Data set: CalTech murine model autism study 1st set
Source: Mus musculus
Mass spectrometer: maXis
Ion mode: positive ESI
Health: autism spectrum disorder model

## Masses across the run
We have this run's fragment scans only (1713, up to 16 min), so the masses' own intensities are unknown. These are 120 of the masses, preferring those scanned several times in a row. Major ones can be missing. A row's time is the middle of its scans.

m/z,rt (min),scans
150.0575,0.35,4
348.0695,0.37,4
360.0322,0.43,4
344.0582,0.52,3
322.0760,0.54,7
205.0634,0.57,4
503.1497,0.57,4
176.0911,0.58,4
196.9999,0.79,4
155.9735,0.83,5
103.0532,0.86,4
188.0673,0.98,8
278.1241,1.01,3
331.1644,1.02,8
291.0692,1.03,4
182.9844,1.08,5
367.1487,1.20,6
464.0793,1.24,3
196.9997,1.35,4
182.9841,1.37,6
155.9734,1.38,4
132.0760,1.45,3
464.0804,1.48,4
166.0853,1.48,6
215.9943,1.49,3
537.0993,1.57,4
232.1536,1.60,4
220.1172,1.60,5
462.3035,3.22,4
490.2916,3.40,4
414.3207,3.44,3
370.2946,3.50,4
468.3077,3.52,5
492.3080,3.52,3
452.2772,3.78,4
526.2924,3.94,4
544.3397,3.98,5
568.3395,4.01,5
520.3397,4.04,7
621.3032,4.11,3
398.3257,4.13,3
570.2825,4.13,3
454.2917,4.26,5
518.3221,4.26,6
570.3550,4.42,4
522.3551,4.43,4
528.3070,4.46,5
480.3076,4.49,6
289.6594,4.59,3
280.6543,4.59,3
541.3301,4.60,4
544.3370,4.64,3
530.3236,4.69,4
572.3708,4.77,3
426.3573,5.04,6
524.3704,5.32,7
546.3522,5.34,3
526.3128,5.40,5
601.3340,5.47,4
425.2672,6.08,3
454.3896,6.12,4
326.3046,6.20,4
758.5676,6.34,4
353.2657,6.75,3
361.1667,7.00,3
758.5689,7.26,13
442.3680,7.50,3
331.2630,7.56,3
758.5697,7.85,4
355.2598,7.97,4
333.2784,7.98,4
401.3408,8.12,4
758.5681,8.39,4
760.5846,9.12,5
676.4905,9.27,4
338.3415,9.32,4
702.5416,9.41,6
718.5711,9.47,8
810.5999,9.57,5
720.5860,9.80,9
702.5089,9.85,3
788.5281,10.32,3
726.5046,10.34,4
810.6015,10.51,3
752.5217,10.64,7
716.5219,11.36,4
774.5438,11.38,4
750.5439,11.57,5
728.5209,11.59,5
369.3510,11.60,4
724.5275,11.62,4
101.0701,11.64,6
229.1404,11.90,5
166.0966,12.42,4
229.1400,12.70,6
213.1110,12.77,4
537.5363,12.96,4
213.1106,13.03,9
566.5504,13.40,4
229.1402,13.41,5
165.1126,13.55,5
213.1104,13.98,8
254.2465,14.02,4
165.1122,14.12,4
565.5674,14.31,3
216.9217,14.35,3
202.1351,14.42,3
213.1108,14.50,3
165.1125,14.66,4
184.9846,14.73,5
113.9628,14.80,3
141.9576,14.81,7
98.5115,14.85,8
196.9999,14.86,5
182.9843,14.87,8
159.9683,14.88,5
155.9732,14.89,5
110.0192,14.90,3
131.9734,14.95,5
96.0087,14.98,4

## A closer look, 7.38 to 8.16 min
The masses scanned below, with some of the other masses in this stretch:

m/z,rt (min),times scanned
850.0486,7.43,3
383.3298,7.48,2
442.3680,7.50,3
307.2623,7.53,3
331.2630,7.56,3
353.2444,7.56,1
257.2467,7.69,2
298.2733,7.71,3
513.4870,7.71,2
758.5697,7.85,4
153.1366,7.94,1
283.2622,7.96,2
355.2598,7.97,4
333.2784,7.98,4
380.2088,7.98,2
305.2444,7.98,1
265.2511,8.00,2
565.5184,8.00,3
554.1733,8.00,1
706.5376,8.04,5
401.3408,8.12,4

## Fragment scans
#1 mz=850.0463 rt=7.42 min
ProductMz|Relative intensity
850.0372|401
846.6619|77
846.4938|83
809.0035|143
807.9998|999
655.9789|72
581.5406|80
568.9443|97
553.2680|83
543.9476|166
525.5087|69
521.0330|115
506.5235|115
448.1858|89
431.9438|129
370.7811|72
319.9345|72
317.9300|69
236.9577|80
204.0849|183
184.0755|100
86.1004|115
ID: Neutral losses: C3H6 to 807.9998.

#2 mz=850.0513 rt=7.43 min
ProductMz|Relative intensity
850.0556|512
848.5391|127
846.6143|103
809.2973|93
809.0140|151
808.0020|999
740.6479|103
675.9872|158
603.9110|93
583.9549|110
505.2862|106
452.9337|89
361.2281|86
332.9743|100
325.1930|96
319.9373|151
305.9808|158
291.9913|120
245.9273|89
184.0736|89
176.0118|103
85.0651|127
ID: Neutral losses: C3H6 to 808.0020. Low-mass fragments fit 85.0651 C5H9O+.

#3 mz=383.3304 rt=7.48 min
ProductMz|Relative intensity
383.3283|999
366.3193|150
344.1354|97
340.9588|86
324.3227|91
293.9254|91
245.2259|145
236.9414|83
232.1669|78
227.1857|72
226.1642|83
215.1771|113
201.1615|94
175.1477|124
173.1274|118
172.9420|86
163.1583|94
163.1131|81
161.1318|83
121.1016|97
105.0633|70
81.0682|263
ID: Ion formula probably C27H43O+. A better scan would help confirm this.

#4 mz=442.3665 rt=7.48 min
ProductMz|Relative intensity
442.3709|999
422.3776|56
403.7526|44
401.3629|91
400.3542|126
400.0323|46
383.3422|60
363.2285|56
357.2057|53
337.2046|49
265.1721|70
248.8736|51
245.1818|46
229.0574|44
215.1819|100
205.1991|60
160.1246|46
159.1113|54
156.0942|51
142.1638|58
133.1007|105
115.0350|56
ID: Neutral losses: C2H2O to 400.3542. Low-mass fragments fit 133.1007 C10H13+.

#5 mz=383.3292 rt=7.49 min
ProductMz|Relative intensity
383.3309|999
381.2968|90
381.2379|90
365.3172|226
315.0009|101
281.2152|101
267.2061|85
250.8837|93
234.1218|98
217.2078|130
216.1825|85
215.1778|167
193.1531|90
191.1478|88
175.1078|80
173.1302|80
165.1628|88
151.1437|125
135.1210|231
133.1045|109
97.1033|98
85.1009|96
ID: Ion formula probably C27H43O+.

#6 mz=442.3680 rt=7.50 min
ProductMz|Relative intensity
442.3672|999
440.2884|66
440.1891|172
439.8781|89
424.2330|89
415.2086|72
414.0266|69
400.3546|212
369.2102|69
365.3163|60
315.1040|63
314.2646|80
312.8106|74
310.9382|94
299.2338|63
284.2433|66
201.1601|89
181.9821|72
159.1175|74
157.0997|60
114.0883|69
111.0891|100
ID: Ion formula probably C29H48NO2+. A better scan would help confirm this.

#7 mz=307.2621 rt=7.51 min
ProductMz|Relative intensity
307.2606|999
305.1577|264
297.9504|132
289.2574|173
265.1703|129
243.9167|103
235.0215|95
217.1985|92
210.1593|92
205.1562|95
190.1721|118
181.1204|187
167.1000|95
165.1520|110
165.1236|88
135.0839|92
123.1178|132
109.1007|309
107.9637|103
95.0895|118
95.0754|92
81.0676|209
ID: Composition C20H35O2+; not identified further.

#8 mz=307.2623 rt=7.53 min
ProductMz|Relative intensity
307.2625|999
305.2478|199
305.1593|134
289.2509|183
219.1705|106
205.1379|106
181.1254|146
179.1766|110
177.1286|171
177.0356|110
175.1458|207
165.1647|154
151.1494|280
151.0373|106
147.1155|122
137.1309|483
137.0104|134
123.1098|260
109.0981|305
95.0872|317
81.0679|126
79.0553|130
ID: Composition C20H35O2+; not identified further.

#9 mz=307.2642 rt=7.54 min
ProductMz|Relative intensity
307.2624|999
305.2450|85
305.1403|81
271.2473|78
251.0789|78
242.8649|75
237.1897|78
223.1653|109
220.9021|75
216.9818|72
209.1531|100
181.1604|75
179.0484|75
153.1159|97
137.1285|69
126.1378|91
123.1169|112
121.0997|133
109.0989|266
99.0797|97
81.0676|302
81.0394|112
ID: Composition C20H35O2+; not identified further. A better scan would help confirm this.

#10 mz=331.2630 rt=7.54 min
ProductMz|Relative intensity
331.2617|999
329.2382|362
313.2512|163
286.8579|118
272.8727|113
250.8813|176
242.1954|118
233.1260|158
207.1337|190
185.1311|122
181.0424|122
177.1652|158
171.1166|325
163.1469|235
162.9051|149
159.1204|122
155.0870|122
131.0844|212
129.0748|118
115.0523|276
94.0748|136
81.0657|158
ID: Ion formula probably C22H35O2+.

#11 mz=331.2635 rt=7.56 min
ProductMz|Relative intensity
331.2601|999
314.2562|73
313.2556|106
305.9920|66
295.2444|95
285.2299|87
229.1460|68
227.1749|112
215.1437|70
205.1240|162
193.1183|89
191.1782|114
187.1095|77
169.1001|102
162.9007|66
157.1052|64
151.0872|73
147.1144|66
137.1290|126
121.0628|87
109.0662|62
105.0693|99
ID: Ion formula probably C22H35O2+. A better scan would help confirm this.

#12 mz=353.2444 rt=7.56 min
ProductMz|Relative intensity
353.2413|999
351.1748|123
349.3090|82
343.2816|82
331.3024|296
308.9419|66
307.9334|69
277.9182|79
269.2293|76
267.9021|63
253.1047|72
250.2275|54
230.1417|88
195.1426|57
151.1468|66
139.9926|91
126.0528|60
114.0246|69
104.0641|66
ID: Ion formula probably C22H34NaO2+. Another ion of the same compound would help confirm this.

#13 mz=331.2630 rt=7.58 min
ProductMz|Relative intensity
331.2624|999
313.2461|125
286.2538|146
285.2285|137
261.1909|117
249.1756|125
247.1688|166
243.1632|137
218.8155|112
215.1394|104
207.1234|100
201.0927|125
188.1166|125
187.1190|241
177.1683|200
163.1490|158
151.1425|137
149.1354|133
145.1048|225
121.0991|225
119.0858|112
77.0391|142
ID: Ion formula probably C22H35O2+. Some main peaks are unassigned, so the spectrum may be mixed.

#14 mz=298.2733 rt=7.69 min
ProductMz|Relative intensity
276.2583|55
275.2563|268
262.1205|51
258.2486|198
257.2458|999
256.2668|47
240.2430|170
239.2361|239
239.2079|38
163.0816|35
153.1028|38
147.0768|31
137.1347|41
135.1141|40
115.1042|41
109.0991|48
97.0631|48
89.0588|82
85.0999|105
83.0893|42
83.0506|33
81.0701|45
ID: Composition C18H36NO2+; not identified further. A better scan would help confirm this. (p = 0.96).
Peak formulas, by exact mass:
81.0701 C6H9+
85.0999 C6H13+
239.2361 C16H31O+ (C2H5NO lost)
257.2458 C16H33O2+ (C2H3N lost)

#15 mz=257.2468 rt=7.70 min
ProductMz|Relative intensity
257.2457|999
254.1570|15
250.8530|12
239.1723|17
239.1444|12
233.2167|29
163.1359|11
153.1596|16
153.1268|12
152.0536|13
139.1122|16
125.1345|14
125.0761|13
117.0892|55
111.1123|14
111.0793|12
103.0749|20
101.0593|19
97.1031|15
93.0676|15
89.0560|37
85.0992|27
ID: Composition C16H33O2+; not identified further.

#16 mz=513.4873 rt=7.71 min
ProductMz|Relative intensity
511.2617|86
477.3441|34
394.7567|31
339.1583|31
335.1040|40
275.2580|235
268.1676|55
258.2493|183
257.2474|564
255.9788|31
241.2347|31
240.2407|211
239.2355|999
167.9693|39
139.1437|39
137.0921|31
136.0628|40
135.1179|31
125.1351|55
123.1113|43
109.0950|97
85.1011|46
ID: Composition C32H65O4+; not identified further. A better scan would help confirm this. (p = 0.95).
Peak formulas, by exact mass:
85.1011 C6H13+
239.2355 C16H31O+
257.2474 C16H33O2+
275.2580 C16H35O3+

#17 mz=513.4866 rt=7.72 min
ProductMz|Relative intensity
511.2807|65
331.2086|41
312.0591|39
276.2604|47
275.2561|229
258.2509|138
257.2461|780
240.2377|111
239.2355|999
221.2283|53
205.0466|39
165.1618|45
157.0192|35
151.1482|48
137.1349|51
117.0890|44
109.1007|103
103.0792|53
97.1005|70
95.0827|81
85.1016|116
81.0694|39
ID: Composition C32H65O4+; not identified further. (p = 0.96).
Peak formulas, by exact mass:
85.1016 C6H13+
97.1005 C7H13+
109.1007 C8H13+
151.1482 C11H19+
239.2355 C16H31O+
257.2461 C16H33O2+
275.2561 C16H35O3+

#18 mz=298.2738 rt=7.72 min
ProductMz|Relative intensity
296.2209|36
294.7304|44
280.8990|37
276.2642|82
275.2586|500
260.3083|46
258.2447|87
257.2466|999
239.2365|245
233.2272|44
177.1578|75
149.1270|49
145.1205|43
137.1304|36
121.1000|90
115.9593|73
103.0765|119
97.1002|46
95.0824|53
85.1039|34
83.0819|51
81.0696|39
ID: Composition C18H36NO2+; not identified further. A better scan would help confirm this. (p = 0.90).
Peak formulas, by exact mass:
97.1002 C7H13+
121.1000 C9H13+
239.2365 C16H31O+ (C2H5NO lost)
257.2466 C16H33O2+ (C2H3N lost)

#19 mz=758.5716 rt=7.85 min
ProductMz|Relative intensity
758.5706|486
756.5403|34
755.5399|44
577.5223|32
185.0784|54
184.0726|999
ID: Probably PC 34:2, C42H80NO8P, as [M+H]+. A better scan would help confirm this. (p = 0.90).
Peak formulas, by exact mass:
184.0726 C5H15NO4P+
758.5706 precursor

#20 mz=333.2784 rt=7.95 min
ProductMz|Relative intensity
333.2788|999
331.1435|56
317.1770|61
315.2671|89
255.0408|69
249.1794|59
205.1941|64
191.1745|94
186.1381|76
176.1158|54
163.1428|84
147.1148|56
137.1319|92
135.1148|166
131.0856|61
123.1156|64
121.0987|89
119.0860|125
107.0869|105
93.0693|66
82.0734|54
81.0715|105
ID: Composition C22H37O2+; not identified further.

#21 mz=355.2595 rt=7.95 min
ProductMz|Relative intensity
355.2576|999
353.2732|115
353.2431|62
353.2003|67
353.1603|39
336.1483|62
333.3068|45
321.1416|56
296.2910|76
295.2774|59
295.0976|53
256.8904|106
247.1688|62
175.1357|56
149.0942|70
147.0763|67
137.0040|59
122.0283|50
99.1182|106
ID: Ion formula probably C22H36NaO2+. Another ion of the same compound would help confirm this.

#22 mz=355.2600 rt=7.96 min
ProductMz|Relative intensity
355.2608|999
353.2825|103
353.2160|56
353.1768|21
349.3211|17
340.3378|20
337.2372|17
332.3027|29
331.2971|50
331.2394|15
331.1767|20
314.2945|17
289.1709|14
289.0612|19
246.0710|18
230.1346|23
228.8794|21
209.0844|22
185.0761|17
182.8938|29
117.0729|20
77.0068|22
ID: Ion formula probably C22H36NaO2+. Another ion of the same compound would help confirm this.

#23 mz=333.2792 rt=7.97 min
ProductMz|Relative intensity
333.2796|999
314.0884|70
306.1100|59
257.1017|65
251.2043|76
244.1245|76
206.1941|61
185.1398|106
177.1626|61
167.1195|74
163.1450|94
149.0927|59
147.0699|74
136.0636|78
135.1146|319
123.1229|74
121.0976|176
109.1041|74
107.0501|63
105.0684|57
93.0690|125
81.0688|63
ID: Low-mass fragments fit 93.0690 C7H9+, 81.0688 C6H9+.

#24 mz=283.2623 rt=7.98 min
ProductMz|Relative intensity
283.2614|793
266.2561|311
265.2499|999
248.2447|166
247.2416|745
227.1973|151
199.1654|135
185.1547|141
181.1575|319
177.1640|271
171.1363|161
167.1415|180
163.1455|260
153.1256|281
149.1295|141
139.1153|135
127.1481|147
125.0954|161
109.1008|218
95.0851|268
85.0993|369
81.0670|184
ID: Composition C18H35O2+; not identified further. A better scan would help confirm this. (p = 0.98).
Peak formulas, by exact mass:
95.0851 C7H11+
109.1008 C8H13+
125.0954 C8H13O+
127.1481 C9H19+
167.1415 C11H19O+
171.1363 C10H19O2+
181.1575 C12H21O+
247.2416 C18H31+ (2 H2O lost)
265.2499 C18H33O+ (H2O lost)
283.2614 precursor

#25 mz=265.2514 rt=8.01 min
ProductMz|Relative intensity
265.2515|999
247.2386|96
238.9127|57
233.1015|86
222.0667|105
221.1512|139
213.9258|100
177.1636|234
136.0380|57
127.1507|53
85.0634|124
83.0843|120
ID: Ion formula probably C18H33O+.

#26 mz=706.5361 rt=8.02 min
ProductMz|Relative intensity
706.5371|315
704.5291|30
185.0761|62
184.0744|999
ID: Probably PC 30:0, C38H76NO8P, as [M+H]+. (p = 0.74)

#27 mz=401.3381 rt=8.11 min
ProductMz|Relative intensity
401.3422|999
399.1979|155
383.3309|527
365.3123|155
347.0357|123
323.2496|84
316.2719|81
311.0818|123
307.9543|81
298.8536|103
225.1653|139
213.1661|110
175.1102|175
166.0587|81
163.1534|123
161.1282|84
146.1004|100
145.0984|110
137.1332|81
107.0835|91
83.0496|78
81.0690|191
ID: Low-mass fragments fit 83.0496 C5H7O+, 81.0690 C6H9+.

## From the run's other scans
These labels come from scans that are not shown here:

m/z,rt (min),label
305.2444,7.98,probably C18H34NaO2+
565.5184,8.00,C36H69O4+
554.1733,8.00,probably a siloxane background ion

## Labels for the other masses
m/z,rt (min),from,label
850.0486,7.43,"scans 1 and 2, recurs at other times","unknown (perhaps background, or a peak's tail)"
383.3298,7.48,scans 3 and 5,tentatively C27H43O+
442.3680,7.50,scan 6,tentatively C29H48NO2+
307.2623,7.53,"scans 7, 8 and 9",probably C20H35O2+
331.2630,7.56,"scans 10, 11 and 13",tentatively C22H35O2+
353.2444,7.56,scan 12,tentatively C22H34NaO2+
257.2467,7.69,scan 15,probably C16H33O2+
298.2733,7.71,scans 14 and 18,probably C18H36NO2+
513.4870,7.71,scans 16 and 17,probably C32H65O4+
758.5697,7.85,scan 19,"likely PC 34:2, C42H80NO8P [M+H]+"
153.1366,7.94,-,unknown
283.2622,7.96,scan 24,probably C18H35O2+
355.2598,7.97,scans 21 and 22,tentatively C22H36NaO2+
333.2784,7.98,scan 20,probably C22H37O2+
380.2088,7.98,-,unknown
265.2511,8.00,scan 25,tentatively C18H33O+
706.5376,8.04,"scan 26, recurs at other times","likely PC 30:0, C38H76NO8P [M+H]+ (perhaps background, or a peak's tail)"
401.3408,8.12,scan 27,unknown